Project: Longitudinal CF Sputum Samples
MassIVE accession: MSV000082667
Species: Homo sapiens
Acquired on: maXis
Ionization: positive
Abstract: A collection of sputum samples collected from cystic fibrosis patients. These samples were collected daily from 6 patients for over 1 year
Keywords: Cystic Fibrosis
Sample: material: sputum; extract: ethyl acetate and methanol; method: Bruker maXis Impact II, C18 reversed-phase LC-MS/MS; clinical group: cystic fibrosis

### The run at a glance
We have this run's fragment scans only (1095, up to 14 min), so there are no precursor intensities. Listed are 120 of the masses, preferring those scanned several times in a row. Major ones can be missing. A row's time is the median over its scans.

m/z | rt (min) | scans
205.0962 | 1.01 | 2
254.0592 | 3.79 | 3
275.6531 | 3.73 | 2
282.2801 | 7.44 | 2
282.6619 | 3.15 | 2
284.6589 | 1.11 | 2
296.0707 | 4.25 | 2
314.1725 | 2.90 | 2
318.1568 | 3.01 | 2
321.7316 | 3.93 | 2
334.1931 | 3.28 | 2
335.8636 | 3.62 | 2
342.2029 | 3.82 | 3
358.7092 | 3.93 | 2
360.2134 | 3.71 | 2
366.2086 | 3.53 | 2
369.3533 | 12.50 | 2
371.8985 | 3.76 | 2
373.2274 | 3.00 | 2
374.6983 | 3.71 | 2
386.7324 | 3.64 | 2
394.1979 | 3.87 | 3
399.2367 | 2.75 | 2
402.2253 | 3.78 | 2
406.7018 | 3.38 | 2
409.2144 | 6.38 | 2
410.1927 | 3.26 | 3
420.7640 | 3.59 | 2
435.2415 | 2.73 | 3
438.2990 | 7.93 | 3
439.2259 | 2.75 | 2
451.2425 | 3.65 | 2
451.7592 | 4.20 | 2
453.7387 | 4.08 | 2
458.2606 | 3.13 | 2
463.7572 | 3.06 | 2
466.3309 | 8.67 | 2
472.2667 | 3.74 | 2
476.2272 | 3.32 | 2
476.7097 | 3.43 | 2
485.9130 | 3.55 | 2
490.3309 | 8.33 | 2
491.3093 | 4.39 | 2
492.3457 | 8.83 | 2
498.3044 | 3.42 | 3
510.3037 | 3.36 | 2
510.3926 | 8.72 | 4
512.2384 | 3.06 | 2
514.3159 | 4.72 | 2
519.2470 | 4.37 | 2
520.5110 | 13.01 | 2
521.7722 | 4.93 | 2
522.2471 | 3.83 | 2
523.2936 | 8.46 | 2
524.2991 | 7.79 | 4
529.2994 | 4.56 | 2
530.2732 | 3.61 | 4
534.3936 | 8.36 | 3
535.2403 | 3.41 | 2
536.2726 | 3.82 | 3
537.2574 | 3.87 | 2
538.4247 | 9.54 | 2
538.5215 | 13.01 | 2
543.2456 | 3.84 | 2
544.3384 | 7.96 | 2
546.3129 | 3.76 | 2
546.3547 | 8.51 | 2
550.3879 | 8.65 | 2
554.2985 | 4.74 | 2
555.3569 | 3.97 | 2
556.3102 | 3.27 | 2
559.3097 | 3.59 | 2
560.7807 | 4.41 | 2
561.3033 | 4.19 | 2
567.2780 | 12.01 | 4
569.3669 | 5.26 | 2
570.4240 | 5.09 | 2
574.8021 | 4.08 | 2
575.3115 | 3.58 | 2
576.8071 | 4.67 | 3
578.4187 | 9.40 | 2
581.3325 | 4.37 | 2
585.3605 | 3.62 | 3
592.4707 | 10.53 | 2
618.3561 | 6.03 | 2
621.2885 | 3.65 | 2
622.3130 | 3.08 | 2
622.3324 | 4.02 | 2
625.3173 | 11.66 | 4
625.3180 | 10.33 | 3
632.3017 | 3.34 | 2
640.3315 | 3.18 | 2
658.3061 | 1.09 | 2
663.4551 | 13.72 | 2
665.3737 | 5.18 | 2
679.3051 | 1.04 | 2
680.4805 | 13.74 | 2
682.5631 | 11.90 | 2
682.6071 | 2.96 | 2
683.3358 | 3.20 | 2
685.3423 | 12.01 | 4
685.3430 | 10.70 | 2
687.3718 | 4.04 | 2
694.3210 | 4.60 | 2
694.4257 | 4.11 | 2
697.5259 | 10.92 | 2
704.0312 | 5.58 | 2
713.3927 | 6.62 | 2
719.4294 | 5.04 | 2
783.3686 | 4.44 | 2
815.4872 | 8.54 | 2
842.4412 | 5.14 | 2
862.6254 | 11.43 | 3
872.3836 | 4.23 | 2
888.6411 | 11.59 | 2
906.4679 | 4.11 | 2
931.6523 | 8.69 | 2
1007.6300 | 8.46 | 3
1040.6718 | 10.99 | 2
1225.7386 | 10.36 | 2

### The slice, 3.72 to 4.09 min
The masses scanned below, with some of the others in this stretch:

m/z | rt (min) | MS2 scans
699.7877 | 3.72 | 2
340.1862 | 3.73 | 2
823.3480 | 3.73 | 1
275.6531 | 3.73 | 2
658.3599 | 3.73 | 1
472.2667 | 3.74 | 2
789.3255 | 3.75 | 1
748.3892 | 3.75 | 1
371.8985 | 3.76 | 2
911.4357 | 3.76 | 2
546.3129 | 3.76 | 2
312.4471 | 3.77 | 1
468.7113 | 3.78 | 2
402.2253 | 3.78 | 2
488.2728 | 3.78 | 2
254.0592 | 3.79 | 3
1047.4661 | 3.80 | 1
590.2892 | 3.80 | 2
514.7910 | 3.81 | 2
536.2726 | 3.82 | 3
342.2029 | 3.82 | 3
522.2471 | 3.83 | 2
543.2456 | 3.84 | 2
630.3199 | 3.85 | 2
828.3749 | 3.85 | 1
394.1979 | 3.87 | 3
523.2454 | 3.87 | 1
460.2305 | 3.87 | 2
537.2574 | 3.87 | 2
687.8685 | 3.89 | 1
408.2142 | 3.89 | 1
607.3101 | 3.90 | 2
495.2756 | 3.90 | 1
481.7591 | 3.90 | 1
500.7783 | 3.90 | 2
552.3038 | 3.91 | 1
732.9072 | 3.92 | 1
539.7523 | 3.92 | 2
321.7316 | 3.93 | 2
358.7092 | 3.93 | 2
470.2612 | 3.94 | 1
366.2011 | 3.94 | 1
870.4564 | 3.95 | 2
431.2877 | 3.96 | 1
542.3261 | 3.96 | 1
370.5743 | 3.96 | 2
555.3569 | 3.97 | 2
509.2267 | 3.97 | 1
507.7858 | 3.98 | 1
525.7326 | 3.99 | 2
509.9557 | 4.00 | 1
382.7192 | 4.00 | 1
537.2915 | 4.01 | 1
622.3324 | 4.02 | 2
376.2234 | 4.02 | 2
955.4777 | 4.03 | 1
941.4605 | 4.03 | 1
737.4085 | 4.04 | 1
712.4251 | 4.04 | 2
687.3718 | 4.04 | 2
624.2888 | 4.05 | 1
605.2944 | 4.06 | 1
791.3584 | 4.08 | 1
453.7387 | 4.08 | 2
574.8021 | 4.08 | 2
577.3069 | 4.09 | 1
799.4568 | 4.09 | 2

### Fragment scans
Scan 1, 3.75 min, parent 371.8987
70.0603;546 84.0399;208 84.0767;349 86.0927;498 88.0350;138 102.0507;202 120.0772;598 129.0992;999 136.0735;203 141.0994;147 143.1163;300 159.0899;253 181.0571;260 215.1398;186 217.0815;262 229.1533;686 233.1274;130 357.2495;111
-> Unknown.

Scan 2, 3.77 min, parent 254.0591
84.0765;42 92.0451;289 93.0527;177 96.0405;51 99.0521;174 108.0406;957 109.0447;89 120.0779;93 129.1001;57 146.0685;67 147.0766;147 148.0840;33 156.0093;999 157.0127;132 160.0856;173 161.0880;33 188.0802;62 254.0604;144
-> Likely formula C10H11N3O3S ([M+H]+, ion C10H12N3O3S+). Confidence 0.98.
Annotated peaks:
254.0604 precursor
160.0856 C9H10N3+ (CH2O3S lost)

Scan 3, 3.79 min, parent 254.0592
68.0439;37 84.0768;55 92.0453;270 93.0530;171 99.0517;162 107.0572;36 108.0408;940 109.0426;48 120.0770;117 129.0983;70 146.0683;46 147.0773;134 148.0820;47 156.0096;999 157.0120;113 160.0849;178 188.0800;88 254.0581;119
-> Ion formula C10H12N3O3S+; adduct and structure open. This scan alone may not settle the call.

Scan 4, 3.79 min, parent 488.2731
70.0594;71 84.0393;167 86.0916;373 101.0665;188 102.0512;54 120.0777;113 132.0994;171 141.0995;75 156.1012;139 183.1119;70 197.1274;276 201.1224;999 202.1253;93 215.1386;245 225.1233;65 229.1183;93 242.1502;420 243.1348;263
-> Ion formula C21H38N5O8+; adduct and structure open. Confidence 0.94.
Annotated peaks:
243.1348 C14H17N3O+•
229.1183 C10H17N2O4+
225.1233 C11H17N2O3+
215.1386 C10H19N2O3+
201.1224 C9H17N2O3+
197.1274 C10H17N2O2+
183.1119 C9H15N2O2+
156.1012 C8H14NO2+

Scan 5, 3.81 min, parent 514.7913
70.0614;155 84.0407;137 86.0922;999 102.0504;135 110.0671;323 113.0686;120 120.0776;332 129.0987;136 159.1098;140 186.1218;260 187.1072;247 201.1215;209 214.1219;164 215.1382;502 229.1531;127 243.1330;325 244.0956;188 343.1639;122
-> Unknown.

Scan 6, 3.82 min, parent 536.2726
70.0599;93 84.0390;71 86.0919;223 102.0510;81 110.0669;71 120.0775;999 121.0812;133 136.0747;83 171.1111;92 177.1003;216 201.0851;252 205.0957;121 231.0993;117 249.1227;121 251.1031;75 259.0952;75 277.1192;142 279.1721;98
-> Likely formula C25H37N5O8 ([M+H]+, ion C25H38N5O8+). Confidence 0.77.
Annotated peaks:
277.1192 C17H15N3O+•
259.0952 C15H15O4+
251.1031 C12H15N2O4+
249.1227 C13H17N2O3+
231.0993 C12H13N3O2+•
205.0957 C11H13N2O2+
201.0851 C6H11N5O3+•
177.1003 C8H11N5+•

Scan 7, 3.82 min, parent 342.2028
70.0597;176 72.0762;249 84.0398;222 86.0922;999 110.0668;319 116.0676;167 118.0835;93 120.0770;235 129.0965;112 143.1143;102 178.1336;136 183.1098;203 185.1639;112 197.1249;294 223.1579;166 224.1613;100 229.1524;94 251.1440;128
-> Tentative composition C16H28N3O5+. Another ion of the same compound would help confirm this. Some main peaks are unassigned, so the spectrum may be mixed.

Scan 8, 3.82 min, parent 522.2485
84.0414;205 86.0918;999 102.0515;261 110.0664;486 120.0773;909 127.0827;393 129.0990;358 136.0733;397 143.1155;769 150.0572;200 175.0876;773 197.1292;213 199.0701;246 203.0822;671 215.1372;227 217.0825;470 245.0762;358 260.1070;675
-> No confident match or formula.

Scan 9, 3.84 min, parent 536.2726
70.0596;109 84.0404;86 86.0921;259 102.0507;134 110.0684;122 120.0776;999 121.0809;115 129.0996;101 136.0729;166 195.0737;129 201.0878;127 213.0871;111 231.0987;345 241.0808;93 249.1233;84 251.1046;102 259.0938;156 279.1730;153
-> Tentative composition C25H38N5O8+. Confidence 0.55.
Annotated peaks:
279.1730 C20H23O+
259.0938 C13H13N3O3+•
249.1233 C13H17N2O3+
241.0808 C10H13N2O5+
231.0987 C12H13N3O2+•
213.0871 C9H13N2O4+

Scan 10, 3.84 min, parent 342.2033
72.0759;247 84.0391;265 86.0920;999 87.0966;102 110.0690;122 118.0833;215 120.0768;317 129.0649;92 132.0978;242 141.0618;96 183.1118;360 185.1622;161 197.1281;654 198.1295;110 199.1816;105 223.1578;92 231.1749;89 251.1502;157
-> Ion formula C16H28N3O5+; adduct and structure open. Another ion of the same compound would help confirm this.

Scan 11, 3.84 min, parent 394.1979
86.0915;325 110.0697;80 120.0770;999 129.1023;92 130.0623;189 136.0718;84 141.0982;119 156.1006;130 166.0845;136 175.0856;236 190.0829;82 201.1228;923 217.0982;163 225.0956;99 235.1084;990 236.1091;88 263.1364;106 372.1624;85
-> Likely formula C19H27N3O6 ([M+H]+, ion C19H28N3O6+). Confidence 0.95.
Ranked candidates for C19H27N3O6 [M+H]+:
Asp-Phe-Ile, CCC(C)C(NC(=O)C(Cc1ccccc1)NC(=O)C(N)CC(=O)O)C(=O)O (17%)
Asp-Ile-Phe, CCC(C)C(NC(=O)C(N)CC(=O)O)C(=O)NC(Cc1ccccc1)C(=O)O (4%)
something else (79%)
Annotated peaks:
201.1228 C9H17N2O3+
175.0856 C10H11N2O+
156.1006 C8H14NO2+

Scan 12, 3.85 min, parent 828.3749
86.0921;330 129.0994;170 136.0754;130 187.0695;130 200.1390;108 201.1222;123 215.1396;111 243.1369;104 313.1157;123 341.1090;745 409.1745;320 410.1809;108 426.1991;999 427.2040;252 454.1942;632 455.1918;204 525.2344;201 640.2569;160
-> Unassigned.

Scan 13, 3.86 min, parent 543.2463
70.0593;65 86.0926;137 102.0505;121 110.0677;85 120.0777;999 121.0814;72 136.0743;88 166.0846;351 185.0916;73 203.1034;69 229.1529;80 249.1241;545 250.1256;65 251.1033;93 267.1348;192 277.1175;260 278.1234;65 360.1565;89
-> Likely formula C27H34N4O8 ([M+H]+, ion C27H35N4O8+). Confidence 0.97.
Ranked candidates for C27H34N4O8 [M+H]+:
CC(O)C(NC(=O)C(CCC(=O)O)NC(=O)C(N)Cc1ccccc1)C(=O)NC(Cc1ccccc1)C(=O)O (in silico) (16%)
something else (84%)
Annotated peaks:
277.1175 C14H17N2O4+
267.1348 C16H17N3O+•
249.1241 C16H15N3+•
229.1529 C11H21N2O3+
185.0916 C8H13N2O3+
166.0846 C7H10N4O+•

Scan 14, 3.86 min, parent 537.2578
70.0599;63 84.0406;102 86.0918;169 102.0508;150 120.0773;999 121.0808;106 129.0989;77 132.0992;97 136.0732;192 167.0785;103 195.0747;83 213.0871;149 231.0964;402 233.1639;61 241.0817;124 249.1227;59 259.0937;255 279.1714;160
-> Ion formula C25H37N4O9+; adduct and structure open. Confidence 0.94.
Annotated peaks:
279.1714 C18H21N3+•
259.0937 C13H13N3O3+•
249.1227 C13H17N2O3+
241.0817 C10H13N2O5+
233.1639 C14H21N2O+
231.0964 C9H15N2O5+
213.0871 C9H13N2O4+

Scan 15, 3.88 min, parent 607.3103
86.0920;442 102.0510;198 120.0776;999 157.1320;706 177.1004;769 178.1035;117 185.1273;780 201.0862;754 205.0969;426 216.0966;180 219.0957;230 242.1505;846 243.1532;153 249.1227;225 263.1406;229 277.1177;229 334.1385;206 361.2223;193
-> Likely formula C28H42N6O9 ([M+H]+, ion C28H43N6O9+). Confidence 0.80.
Ranked candidates for C28H42N6O9 [M+H]+:
CC(C)CC(NC(=O)C(C)N)C(=O)NCC(=O)NC(Cc1ccccc1)C(=O)NC(CCC(=O)O)C(=O)NC(C)C(=O)O (in silico) (11%)
something else (89%)
Annotated peaks:
334.1385 C16H20N3O5+
263.1406 C17H17N3+•
249.1227 C13H17N2O3+
216.0966 C8H14N3O4+
205.0969 C11H13N2O2+
201.0862 C8H13N2O4+
185.1273 C9H17N2O2+
177.1004 C8H11N5+•

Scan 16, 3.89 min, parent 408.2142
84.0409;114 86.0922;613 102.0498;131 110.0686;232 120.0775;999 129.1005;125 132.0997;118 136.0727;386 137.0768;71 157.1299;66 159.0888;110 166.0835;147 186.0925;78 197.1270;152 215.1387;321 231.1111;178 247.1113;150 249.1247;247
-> [M+H]+ of C20H29N3O6; a weak lead is Glu-Ile-Phe, CCC(C)C(NC(=O)C(N)CCC(=O)O)C(=O)NC(Cc1ccccc1)C(=O)O or something close to it. This scan alone may not settle the call. Confidence 0.52.
Annotated peaks:
247.1113 C18H15O+
231.1111 C13H15N2O2+
215.1387 C10H19N2O3+
197.1270 C10H17N2O2+

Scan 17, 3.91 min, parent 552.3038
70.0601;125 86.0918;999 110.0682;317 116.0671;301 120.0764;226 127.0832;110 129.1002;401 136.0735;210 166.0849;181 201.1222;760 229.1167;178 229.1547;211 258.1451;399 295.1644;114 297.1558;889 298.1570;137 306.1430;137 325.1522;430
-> Tentative composition C26H42N5O8+. Confidence 0.53.
Annotated peaks:
325.1522 C16H23NO6+•
306.1430 C15H20N3O4+
297.1558 C13H21N4O4+
295.1644 C15H23N2O4+
229.1547 C11H21N2O3+
229.1167 C10H17N2O4+
201.1222 C9H17N2O3+
166.0849 C9H12NO2+

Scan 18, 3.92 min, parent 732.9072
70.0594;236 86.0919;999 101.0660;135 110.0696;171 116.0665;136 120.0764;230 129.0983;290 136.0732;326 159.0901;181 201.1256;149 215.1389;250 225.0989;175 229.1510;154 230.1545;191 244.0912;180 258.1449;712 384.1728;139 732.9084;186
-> Unassigned.

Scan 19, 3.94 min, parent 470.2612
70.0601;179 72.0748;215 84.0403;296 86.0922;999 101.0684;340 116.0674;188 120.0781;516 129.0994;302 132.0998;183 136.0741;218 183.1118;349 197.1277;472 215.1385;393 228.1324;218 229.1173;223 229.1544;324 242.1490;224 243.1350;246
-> Tentative composition C20H40NO11+. This spectrum alone may not be enough to confirm it. Some main peaks are unassigned, so the spectrum may be mixed.

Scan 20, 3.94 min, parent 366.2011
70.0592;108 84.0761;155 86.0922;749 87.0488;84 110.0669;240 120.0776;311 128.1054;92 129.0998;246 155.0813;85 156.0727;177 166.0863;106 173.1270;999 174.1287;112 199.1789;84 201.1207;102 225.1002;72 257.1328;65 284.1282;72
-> Tentative composition C18H28N3O5+. This scan alone may not settle the call.

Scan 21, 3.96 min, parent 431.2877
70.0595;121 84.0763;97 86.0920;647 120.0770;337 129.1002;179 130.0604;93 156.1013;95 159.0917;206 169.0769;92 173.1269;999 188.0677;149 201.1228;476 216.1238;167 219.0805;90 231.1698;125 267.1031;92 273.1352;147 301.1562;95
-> Tentative composition C20H39N4O6+.

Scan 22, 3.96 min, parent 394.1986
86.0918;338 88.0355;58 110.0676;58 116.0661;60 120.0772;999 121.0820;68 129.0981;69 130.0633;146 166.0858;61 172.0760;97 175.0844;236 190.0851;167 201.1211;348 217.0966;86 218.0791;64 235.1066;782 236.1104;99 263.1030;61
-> Likely formula C19H27N3O6 ([M+H]+, ion C19H28N3O6+). This scan alone may not settle the call. Confidence 0.78.
Ranked candidates for C19H27N3O6 [M+H]+:
Asp-Leu-Phe, CC(C)CC(NC(=O)C(N)CC(=O)O)C(=O)NC(Cc1ccccc1)C(=O)O (17%)
Leu-Asp-Phe, CC(C)CC(N)C(=O)NC(CC(=O)O)C(=O)NC(Cc1ccccc1)C(=O)O (11%)
Asp-Ile-Phe, CCC(C)C(NC(=O)C(N)CC(=O)O)C(=O)NC(Cc1ccccc1)C(=O)O (6%)
Glu-Val-Phe, CC(C)C(NC(=O)C(N)CCC(=O)O)C(=O)NC(Cc1ccccc1)C(=O)O (3%)
something else (63%)
Annotated peaks:
263.1030 C13H15N2O4+
235.1066 C12H15N2O3+
217.0966 C12H13N2O2+
190.0851 C11H12NO2+
172.0760 C11H10NO+
166.0858 C9H12NO2+

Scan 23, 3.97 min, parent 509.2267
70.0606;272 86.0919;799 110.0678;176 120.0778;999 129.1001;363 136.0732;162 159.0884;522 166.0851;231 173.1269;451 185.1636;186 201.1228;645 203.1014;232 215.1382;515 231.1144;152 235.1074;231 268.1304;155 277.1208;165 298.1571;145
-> Tentative composition C23H33N4O9+. This spectrum alone may not be enough to confirm it. Confidence 0.65.
Annotated peaks:
298.1571 C22H20N+
277.1208 C19H17O2+
235.1074 C12H15N2O3+
215.1382 C10H19N2O3+
203.1014 C8H15N2O4+
201.1228 C9H17N2O3+
185.1636 C10H21N2O+
166.0851 C9H12NO2+

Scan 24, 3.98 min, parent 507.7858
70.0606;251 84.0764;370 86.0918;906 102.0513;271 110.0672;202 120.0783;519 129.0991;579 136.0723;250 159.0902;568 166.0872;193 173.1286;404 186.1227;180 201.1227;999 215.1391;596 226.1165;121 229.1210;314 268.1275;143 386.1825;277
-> No annotation.

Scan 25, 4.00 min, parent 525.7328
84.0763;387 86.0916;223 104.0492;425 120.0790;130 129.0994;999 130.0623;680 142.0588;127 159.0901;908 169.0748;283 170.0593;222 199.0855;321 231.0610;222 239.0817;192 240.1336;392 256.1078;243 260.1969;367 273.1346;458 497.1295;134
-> Small ions: 104.0492 C7H6N+.

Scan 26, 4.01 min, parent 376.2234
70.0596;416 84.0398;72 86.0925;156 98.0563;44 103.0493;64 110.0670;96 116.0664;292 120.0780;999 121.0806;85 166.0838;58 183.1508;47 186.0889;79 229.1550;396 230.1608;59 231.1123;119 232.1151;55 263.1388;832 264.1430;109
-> Tentative composition C20H30N3O4+. Confidence 0.75.
Ranked candidates for C20H29N3O4 [M+H]+:
Ile-Pro-Phe, CCC(C)C(N)C(=O)N1CCCC1C(=O)NC(Cc1ccccc1)C(=O)O (7%)
Leu-Pro-Phe, CC(C)CC(N)C(=O)N1CCCC1C(=O)NC(Cc1ccccc1)C(=O)O (6%)
something else (87%)
Annotated peaks:
263.1388 C14H19N2O3+
231.1123 C13H15N2O2+
229.1550 C11H21N2O3+
103.0493 C3H7N2O2+

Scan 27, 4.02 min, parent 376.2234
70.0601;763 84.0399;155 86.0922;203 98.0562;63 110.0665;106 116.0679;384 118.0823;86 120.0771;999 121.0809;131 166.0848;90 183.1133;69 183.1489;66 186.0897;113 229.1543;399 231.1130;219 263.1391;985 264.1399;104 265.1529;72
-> Likely formula C20H29N3O4 ([M+H]+, ion C20H30N3O4+). This scan alone may not settle the call. Confidence 0.72.
Ranked candidates for C20H29N3O4 [M+H]+:
Leu-Phe-Pro, CC(C)CC(N)C(=O)NC(Cc1ccccc1)C(=O)N1CCCC1C(=O)O (11%)
Phe-Pro-Ile, CCC(C)C(NC(=O)C1CCCN1C(=O)C(N)Cc1ccccc1)C(=O)O (9%)
Ile-Phe-Pro, CCC(C)C(N)C(=O)NC(Cc1ccccc1)C(=O)N1CCCC1C(=O)O (7%)
Phe-Ile-Pro, CCC(C)C(NC(=O)C(N)Cc1ccccc1)C(=O)N1CCCC1C(=O)O (5%)
Phe-Leu-Pro, CC(C)CC(NC(=O)C(N)Cc1ccccc1)C(=O)N1CCCC1C(=O)O (4%)
something else (64%)
Annotated peaks:
265.1529 C14H21N2O3+
263.1391 C14H19N2O3+
231.1130 C13H15N2O2+
229.1543 C11H21N2O3+
183.1489 C10H19N2O+
166.0848 C9H12NO2+

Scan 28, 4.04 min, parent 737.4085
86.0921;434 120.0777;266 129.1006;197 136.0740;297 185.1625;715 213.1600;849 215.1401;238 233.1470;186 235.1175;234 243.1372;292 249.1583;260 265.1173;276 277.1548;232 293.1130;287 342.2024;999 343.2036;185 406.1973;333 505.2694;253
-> Likely formula C35H56N6O11 ([M+H]+, ion C35H57N6O11+). Confidence 0.78.
Annotated peaks:
277.1548 C15H21N2O3+
265.1173 C13H17N2O4+
249.1583 C14H21N2O2+
243.1372 C16H19O2+
215.1401 C13H17N3+•
213.1600 C11H21N2O2+

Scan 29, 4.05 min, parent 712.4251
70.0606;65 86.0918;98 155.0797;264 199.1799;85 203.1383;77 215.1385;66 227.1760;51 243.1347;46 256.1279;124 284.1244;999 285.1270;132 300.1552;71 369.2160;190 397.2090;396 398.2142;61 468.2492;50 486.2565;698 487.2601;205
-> Likely formula C33H57N7O10 ([M+H]+, ion C33H58N7O10+). Confidence 0.84.
Annotated peaks:
369.2160 C22H29N2O3+
256.1279 C11H18N3O4+
243.1347 C12H15N6+
215.1385 C10H19N2O3+
203.1383 C9H19N2O3+
199.1799 C11H23N2O+
155.0797 C5H9N5O+•

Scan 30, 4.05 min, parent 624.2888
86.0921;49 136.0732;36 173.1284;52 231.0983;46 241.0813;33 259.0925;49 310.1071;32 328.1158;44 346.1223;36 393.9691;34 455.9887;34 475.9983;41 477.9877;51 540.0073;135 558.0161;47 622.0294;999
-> Likely formula C28H41N5O11 ([M+H]+, ion C28H42N5O11+). Some main peaks are unassigned, so the spectrum may be mixed.

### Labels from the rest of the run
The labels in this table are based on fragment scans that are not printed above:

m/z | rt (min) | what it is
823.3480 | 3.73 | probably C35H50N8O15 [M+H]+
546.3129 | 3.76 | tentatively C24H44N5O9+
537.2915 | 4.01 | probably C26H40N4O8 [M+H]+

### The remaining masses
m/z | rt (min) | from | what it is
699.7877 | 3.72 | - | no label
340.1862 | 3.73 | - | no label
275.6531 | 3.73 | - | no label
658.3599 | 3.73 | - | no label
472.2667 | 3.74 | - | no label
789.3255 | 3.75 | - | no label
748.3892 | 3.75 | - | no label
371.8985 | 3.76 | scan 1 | no label
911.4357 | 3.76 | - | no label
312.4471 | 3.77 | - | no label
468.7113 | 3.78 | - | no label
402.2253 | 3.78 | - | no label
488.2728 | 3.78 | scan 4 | C21H38N5O8+
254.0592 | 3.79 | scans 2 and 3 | probably C10H11N3O3S [M+H]+
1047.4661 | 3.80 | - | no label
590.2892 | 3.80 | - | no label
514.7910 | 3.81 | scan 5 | no label
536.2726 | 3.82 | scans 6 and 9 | probably C25H37N5O8 [M+H]+
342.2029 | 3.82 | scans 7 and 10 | tentatively C16H28N3O5+ (the spectrum may be mixed)
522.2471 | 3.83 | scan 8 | no label
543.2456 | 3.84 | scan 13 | probably C27H34N4O8 [M+H]+
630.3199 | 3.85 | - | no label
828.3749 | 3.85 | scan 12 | no label
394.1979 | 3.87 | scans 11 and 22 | probably C19H27N3O6 [M+H]+
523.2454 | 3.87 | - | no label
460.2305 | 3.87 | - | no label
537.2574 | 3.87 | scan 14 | C25H37N4O9+
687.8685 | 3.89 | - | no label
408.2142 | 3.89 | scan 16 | tentatively Glu-Ile-Phe or an isomer, C20H29N3O6 [M+H]+
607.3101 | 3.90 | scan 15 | probably C28H42N6O9 [M+H]+
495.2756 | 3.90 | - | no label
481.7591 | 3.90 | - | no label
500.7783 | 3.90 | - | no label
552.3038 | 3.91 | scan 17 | tentatively C26H42N5O8+
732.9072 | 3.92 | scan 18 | no label
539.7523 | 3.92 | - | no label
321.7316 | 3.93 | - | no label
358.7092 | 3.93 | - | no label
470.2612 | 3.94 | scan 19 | tentatively C20H40NO11+ (the spectrum may be mixed)
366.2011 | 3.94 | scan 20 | tentatively C18H28N3O5+
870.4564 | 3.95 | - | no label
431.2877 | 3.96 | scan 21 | tentatively C20H39N4O6+
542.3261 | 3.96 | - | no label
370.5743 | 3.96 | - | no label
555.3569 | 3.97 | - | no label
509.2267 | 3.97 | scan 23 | tentatively C23H33N4O9+
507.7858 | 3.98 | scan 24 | no label
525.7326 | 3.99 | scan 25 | no label
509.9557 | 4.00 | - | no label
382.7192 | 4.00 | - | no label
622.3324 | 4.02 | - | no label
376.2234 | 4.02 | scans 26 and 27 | probably C20H29N3O4 [M+H]+
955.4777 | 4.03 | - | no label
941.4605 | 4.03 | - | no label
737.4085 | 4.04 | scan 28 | probably C35H56N6O11 [M+H]+
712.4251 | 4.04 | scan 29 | probably C33H57N7O10 [M+H]+
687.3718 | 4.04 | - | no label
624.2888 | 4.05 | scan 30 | probably C28H41N5O11 [M+H]+ (the spectrum may be mixed)
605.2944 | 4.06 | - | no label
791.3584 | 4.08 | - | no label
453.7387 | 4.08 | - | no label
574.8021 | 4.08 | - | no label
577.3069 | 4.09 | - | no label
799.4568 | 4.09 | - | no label